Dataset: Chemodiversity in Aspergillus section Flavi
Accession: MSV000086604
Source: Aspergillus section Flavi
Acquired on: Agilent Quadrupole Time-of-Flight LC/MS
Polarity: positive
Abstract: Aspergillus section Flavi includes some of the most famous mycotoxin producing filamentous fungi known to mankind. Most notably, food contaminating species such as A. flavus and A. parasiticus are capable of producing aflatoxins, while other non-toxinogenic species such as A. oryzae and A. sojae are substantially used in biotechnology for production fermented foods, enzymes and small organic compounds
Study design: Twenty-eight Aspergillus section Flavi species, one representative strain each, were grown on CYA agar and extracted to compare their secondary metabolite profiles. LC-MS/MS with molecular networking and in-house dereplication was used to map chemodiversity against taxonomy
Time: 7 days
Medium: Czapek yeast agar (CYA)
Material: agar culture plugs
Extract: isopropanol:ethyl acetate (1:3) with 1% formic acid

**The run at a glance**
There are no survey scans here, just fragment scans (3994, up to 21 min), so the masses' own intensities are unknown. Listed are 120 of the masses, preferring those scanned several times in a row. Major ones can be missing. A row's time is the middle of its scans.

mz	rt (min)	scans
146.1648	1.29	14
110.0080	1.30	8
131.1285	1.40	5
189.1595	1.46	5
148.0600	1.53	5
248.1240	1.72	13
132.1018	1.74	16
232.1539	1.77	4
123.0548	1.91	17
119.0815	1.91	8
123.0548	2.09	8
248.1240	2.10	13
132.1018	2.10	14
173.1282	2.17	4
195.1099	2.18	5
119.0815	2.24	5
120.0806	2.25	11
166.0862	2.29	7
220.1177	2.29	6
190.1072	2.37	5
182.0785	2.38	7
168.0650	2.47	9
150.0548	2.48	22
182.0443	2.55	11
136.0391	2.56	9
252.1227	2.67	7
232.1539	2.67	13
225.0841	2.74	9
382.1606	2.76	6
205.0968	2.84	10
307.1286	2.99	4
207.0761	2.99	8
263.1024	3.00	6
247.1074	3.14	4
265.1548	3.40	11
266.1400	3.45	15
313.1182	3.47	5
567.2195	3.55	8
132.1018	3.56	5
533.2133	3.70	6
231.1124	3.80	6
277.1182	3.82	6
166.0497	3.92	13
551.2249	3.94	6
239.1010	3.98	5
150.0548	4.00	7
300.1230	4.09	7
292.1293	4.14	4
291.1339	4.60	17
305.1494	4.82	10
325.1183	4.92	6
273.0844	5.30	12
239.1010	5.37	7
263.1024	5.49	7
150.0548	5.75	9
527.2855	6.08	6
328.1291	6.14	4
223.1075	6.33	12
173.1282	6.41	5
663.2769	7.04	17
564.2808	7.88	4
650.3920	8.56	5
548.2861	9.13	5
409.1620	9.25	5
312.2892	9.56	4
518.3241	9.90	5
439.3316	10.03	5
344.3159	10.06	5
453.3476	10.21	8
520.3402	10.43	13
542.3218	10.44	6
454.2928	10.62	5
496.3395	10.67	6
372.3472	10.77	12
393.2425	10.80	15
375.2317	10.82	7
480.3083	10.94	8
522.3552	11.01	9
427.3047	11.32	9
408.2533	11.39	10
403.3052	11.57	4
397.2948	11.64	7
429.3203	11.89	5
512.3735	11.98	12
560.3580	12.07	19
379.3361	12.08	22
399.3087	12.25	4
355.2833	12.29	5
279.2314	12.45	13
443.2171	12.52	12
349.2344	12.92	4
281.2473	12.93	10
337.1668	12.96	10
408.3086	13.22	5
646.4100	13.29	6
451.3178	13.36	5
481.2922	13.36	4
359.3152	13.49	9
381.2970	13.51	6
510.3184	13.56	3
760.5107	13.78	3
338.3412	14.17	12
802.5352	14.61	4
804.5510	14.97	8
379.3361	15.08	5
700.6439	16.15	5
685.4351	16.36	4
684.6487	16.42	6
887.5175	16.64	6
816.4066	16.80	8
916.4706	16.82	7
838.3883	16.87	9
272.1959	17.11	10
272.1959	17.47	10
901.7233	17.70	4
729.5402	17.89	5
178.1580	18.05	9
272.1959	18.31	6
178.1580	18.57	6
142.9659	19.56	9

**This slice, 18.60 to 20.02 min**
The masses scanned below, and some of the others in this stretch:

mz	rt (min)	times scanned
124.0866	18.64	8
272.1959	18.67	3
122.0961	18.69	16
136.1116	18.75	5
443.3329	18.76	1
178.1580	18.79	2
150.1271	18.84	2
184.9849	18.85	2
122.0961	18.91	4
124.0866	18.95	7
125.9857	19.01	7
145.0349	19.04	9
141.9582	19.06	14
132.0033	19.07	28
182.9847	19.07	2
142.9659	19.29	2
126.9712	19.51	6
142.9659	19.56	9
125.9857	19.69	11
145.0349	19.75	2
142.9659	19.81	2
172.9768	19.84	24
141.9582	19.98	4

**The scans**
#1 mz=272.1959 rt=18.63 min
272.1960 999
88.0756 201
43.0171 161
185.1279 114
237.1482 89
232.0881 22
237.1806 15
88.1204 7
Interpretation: Ranked ion formulas (unconfirmed): C13H26N3O3+ 0.41. Low-mass fragments fit 88.0756 C4H10NO+, 43.0171 C2H3O+.

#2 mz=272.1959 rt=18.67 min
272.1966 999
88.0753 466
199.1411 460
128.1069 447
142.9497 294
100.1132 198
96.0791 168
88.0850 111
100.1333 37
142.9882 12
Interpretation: Low-mass fragments fit 128.1069 C7H14NO+, 88.0753 C4H10NO+.

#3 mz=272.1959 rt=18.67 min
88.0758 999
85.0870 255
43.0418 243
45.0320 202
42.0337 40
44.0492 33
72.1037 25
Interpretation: Ranked ion formulas (unconfirmed): C13H26N3O3+ 0.47. Low-mass fragments fit 88.0758 C4H10NO+.

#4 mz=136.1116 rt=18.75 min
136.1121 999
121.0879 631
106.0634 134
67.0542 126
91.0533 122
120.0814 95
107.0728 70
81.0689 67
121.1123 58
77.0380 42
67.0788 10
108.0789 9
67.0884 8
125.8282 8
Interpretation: Composition C9H14N+; not identified further.
Peak formulas, by exact mass: 67.0542 = C5H7+; 77.0380 = C6H5+; 81.0689 = C6H9+; 91.0533 = C7H7+; 107.0728 = C7H9N+•; 120.0814 = C8H10N+; 121.0879 = C8H11N+•; 136.1121 = precursor

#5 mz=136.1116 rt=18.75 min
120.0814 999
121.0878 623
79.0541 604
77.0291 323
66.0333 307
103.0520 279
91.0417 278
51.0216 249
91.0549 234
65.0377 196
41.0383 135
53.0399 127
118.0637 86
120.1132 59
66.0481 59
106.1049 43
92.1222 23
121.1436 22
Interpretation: Composition C9H14N+; not identified further.
Peak formulas, by exact mass: 41.0383 = C3H5+; 65.0377 = C5H5+; 66.0333 = C4H4N+; 79.0541 = C6H7+; 91.0549 = C7H7+; 120.0814 = C8H10N+; 121.0878 = C8H11N+•

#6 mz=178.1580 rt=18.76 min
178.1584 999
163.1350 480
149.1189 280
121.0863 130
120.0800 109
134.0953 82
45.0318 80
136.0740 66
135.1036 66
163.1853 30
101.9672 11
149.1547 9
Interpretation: Ion C12H20N+, likely [M+H]+ of C12H19N; structure open.
Peak formulas, by exact mass: 120.0800 = C8H10N+; 134.0953 = C9H12N+; 135.1036 = C9H13N+•; 149.1189 = C10H15N+•; 163.1350 = C11H17N+•; 178.1584 = precursor

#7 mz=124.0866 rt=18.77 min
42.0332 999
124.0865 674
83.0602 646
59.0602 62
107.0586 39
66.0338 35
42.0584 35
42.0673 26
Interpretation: Composition C6H10N3+; not identified further.
Peak formulas, by exact mass: 42.0332 = C2H4N+; 59.0602 = C2H7N2+; 83.0602 = C4H7N2+; 124.0865 = precursor

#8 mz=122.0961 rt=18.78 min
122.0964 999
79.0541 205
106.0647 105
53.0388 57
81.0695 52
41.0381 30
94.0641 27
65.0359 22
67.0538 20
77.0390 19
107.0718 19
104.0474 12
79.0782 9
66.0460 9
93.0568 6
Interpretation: Ion C8H12N+, likely [M+H]+ of C8H11N; structure open. Class: Pyridines and derivatives.
Peak formulas, by exact mass: 41.0381 = C3H5+; 53.0388 = C4H5+; 67.0538 = C5H7+; 77.0390 = C6H5+; 79.0541 = C6H7+; 81.0695 = C6H9+; 94.0641 = C6H8N+; 106.0647 = C7H8N+; 122.0964 = precursor
Ranked candidates for C8H11N [M+H]+: 2,4,6-Trimethylpyridine, Cc1cc(C)nc(C)c1, p=0.48; 2,3,6-trimethylpyridine, Cc1ccc(C)c(C)n1, p=0.06; none of these, p=0.46

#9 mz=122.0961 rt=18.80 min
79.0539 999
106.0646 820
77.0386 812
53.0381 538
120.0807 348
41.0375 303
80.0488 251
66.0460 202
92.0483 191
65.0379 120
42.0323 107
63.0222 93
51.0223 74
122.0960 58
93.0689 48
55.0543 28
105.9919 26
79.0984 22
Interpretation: Composition C8H12N+; not identified further. Class: Pyridines and derivatives.
Peak formulas, by exact mass: 41.0375 = C3H5+; 51.0223 = C4H3+; 53.0381 = C4H5+; 63.0222 = C5H3+; 65.0379 = C5H5+; 77.0386 = C6H5+; 79.0539 = C6H7+; 80.0488 = C5H6N+; 92.0483 = C6H6N+; 93.0689 = C7H9+; 106.0646 = C7H8N+; 122.0960 = precursor

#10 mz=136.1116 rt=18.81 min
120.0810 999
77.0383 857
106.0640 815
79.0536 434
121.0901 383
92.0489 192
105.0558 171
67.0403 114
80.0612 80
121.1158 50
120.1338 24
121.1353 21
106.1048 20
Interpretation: Composition C9H14N+; not identified further.
Peak formulas, by exact mass: 77.0383 = C6H5+; 79.0536 = C6H7+; 92.0489 = C6H6N+; 106.0640 = C7H8N+; 120.0810 = C8H10N+

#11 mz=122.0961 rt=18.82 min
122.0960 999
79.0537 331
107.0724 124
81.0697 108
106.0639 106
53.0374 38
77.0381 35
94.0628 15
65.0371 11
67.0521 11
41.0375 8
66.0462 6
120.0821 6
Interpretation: Composition C8H12N+; not identified further. Class: Pyridines and derivatives.
Peak formulas, by exact mass: 53.0374 = C4H5+; 77.0381 = C6H5+; 79.0537 = C6H7+; 81.0697 = C6H9+; 106.0639 = C7H8N+; 107.0724 = C7H9N+•; 122.0960 = precursor

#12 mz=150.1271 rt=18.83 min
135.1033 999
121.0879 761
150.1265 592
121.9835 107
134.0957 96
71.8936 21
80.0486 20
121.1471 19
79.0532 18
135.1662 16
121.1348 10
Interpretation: Composition C10H16N+; not identified further.
Peak formulas, by exact mass: 121.0879 = C8H11N+•; 134.0957 = C9H12N+; 135.1033 = C9H13N+•; 150.1265 = precursor

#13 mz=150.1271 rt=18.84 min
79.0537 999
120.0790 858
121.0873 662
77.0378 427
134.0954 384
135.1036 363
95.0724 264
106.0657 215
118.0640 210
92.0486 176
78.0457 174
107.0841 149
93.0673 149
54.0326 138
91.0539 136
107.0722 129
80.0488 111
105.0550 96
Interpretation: Composition C10H16N+; not identified further.
Peak formulas, by exact mass: 77.0378 = C6H5+; 78.0457 = C6H6+•; 79.0537 = C6H7+; 80.0488 = C5H6N+; 91.0539 = C7H7+; 92.0486 = C6H6N+; 106.0657 = C7H8N+; 107.0722 = C7H9N+•; 134.0954 = C9H12N+; 135.1036 = C9H13N+•

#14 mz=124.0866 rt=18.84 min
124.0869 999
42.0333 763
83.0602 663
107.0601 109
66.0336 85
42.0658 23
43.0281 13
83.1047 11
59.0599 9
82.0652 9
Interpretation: Composition C6H10N3+; not identified further.
Peak formulas, by exact mass: 42.0333 = C2H4N+; 66.0336 = C4H4N+; 83.0602 = C4H7N2+; 107.0601 = C6H7N2+; 124.0869 = precursor

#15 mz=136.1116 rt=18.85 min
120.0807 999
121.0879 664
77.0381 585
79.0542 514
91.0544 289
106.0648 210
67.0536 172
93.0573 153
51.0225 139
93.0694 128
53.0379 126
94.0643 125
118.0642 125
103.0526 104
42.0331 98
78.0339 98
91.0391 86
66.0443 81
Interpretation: Composition C9H14N+; not identified further.
Peak formulas, by exact mass: 42.0331 = C2H4N+; 51.0225 = C4H3+; 53.0379 = C4H5+; 67.0536 = C5H7+; 77.0381 = C6H5+; 78.0339 = C5H4N+; 79.0542 = C6H7+; 91.0544 = C7H7+; 93.0573 = C6H7N+•; 93.0694 = C7H9+; 94.0643 = C6H8N+; 106.0648 = C7H8N+; 120.0807 = C8H10N+; 121.0879 = C8H11N+•

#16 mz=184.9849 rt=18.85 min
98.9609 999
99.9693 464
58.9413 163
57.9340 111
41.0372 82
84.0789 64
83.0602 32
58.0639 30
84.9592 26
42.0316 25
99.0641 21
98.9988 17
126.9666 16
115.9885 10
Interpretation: Reads as inorganic or metal-containing ion.

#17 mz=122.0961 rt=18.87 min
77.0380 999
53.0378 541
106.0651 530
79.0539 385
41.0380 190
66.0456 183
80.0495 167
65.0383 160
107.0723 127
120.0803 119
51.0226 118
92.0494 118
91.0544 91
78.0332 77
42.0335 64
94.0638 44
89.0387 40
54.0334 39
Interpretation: Composition C8H12N+; not identified further. Class: Pyridines and derivatives.
Peak formulas, by exact mass: 41.0380 = C3H5+; 42.0335 = C2H4N+; 51.0226 = C4H3+; 53.0378 = C4H5+; 65.0383 = C5H5+; 77.0380 = C6H5+; 78.0332 = C5H4N+; 79.0539 = C6H7+; 80.0495 = C5H6N+; 91.0544 = C7H7+; 92.0494 = C6H6N+; 106.0651 = C7H8N+; 107.0723 = C7H9N+•

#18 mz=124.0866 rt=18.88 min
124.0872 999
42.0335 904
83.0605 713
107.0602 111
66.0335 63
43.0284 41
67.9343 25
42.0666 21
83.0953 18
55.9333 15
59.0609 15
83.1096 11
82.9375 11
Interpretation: Composition C6H10N3+; not identified further.
Peak formulas, by exact mass: 42.0335 = C2H4N+; 66.0335 = C4H4N+; 83.0605 = C4H7N2+; 107.0602 = C6H7N2+; 124.0872 = precursor

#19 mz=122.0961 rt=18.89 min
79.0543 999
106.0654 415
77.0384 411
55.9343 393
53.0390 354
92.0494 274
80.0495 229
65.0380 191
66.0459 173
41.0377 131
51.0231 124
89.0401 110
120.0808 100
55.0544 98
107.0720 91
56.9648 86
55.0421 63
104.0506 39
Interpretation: Ion C8H12N+, likely [M+H]+ of C8H11N; structure open. Class: Pyridines and derivatives.
Peak formulas, by exact mass: 41.0377 = C3H5+; 51.0231 = C4H3+; 53.0390 = C4H5+; 55.0544 = C4H7+; 65.0380 = C5H5+; 77.0384 = C6H5+; 79.0543 = C6H7+; 80.0495 = C5H6N+; 92.0494 = C6H6N+; 106.0654 = C7H8N+
Ranked candidates for C8H11N [M+H]+: 2,4,6-Trimethylpyridine, Cc1cc(C)nc(C)c1, p=0.28; 2,3,6-trimethylpyridine, Cc1ccc(C)c(C)n1, p=0.06; 2,3,5-Trimethylpyridine, Cc1cnc(C)c(C)c1, p=0.04; none of these, p=0.62

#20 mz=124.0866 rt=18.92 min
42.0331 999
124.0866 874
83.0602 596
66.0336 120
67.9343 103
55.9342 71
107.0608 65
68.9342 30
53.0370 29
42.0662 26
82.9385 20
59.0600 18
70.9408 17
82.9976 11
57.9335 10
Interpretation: Composition C6H10N3+; not identified further.
Peak formulas, by exact mass: 42.0331 = C2H4N+; 66.0336 = C4H4N+; 83.0602 = C4H7N2+; 107.0608 = C6H7N2+; 124.0866 = precursor

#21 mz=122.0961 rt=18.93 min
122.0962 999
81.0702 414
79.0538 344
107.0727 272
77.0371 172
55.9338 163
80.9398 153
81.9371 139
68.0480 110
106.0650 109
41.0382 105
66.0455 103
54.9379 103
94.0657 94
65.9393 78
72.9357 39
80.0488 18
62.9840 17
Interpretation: Composition C8H12N+; not identified further. Class: Pyridines and derivatives.
Peak formulas, by exact mass: 41.0382 = C3H5+; 79.0538 = C6H7+; 80.0488 = C5H6N+; 81.0702 = C6H9+; 94.0657 = C6H8N+; 106.0650 = C7H8N+; 107.0727 = C7H9N+•; 122.0962 = precursor

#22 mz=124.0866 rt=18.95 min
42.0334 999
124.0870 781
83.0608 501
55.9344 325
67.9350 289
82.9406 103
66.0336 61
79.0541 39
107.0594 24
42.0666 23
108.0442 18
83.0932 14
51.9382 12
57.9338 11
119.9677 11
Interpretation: Composition C6H10N3+; not identified further.
Peak formulas, by exact mass: 42.0334 = C2H4N+; 66.0336 = C4H4N+; 83.0608 = C4H7N2+; 124.0870 = precursor

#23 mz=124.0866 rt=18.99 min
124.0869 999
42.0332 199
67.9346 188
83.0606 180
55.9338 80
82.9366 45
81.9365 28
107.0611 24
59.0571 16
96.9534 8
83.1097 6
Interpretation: Composition C6H10N3+; not identified further.
Peak formulas, by exact mass: 42.0332 = C2H4N+; 83.0606 = C4H7N2+; 107.0611 = C6H7N2+; 124.0869 = precursor

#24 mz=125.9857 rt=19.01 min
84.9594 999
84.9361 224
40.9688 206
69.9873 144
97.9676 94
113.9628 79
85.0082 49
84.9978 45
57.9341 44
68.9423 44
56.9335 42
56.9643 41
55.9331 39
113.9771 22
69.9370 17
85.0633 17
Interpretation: Reads as inorganic or metal-containing ion.

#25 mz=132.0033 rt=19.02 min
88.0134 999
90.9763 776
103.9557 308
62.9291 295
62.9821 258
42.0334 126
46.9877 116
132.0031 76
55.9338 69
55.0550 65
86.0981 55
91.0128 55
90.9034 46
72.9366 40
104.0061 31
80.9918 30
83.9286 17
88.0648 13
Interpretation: Reads as inorganic or metal-containing ion. A better scan would help confirm this.

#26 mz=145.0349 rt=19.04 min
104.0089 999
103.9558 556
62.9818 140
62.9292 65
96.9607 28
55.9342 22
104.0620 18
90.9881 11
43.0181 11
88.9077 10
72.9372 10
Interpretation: Reads as inorganic or metal-containing ion. A better scan would help confirm this.

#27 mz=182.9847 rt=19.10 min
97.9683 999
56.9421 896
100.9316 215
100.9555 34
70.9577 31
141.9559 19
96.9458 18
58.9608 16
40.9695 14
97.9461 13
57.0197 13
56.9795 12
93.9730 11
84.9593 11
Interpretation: Likely iron adduct ion: FeC5H7N2O2+.

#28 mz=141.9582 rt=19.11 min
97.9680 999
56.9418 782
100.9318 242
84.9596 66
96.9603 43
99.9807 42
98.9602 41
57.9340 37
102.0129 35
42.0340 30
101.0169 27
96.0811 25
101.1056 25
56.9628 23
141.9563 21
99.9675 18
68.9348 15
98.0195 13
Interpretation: Reads as inorganic or metal-containing ion.

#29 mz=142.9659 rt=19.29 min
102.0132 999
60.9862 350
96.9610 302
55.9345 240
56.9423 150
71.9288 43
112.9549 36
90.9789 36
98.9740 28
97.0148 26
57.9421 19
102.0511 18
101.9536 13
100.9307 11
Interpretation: Tentative composition C3H5Cl2O2+. Some main peaks are unassigned, so the spectrum may be mixed.

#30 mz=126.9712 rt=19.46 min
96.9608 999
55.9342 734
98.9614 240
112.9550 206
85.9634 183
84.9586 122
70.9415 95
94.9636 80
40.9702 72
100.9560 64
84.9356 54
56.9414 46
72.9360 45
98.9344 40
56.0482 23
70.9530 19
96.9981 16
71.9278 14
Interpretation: Reads as inorganic or metal-containing ion.

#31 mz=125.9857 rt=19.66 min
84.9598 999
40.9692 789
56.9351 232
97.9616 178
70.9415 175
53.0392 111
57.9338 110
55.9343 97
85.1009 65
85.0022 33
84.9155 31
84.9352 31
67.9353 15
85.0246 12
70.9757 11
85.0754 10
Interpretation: Reads as inorganic or metal-containing ion.

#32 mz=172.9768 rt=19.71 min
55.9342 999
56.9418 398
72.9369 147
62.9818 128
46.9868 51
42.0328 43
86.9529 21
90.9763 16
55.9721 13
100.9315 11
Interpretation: Reads as inorganic or metal-containing ion.

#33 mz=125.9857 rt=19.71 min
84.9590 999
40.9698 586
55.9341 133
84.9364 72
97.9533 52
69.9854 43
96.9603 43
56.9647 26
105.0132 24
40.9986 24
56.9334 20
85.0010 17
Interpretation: Reads as inorganic or metal-containing ion.

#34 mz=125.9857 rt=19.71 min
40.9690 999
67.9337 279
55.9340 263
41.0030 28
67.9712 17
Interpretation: Reads as inorganic or metal-containing ion. A better scan would help confirm this.

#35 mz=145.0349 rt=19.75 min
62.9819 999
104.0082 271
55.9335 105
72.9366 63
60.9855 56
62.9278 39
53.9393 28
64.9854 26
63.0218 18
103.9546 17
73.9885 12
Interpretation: Reads as inorganic or metal-containing ion. A better scan would help confirm this.

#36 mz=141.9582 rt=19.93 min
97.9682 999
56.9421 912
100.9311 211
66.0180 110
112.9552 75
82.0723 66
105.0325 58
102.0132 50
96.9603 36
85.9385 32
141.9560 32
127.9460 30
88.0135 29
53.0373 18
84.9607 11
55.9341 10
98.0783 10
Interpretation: Reads as inorganic or metal-containing ion.

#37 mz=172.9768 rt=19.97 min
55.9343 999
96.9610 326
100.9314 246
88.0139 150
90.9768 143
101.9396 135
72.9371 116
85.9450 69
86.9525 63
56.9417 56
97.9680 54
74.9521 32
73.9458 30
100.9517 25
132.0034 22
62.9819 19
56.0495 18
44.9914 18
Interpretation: Reads as inorganic or metal-containing ion.

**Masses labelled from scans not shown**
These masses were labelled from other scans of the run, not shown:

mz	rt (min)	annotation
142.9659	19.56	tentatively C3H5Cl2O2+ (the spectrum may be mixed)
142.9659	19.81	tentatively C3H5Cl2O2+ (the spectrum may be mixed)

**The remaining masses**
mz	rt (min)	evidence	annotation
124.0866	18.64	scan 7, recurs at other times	C6H10N3+ (perhaps background, or a peak's tail)
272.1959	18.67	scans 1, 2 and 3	unlabelled
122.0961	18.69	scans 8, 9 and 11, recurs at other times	probably C8H11N [M+H]+ (perhaps background, or a peak's tail)
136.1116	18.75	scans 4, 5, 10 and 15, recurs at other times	C9H14N+ (perhaps background, or a peak's tail)
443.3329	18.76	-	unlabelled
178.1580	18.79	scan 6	probably C12H19N [M+H]+
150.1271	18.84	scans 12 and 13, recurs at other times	C10H16N+ (perhaps background, or a peak's tail)
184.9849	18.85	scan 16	probably an inorganic or metal-containing ion
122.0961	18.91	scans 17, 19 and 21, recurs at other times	probably C8H11N [M+H]+ (perhaps background, or a peak's tail)
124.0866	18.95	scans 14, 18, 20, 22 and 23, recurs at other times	C6H10N3+ (perhaps background, or a peak's tail)
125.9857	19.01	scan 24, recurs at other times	probably an inorganic or metal-containing ion (perhaps background, or a peak's tail)
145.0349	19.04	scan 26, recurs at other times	probably an inorganic or metal-containing ion (perhaps background, or a peak's tail)
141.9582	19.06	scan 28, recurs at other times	probably an inorganic or metal-containing ion (perhaps background, or a peak's tail)
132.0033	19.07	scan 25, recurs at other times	probably an inorganic or metal-containing ion (perhaps background, or a peak's tail)
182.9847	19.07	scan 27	probably an iron adduct ion
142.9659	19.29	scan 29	tentatively C3H5Cl2O2+ (the spectrum may be mixed)
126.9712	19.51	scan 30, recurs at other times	probably an inorganic or metal-containing ion (perhaps background, or a peak's tail)
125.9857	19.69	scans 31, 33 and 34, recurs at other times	probably an inorganic or metal-containing ion (perhaps background, or a peak's tail)
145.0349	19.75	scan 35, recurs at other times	probably an inorganic or metal-containing ion (perhaps background, or a peak's tail)
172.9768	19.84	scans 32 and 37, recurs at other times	probably an inorganic or metal-containing ion (perhaps background, or a peak's tail)
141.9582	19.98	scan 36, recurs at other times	probably an inorganic or metal-containing ion (perhaps background, or a peak's tail)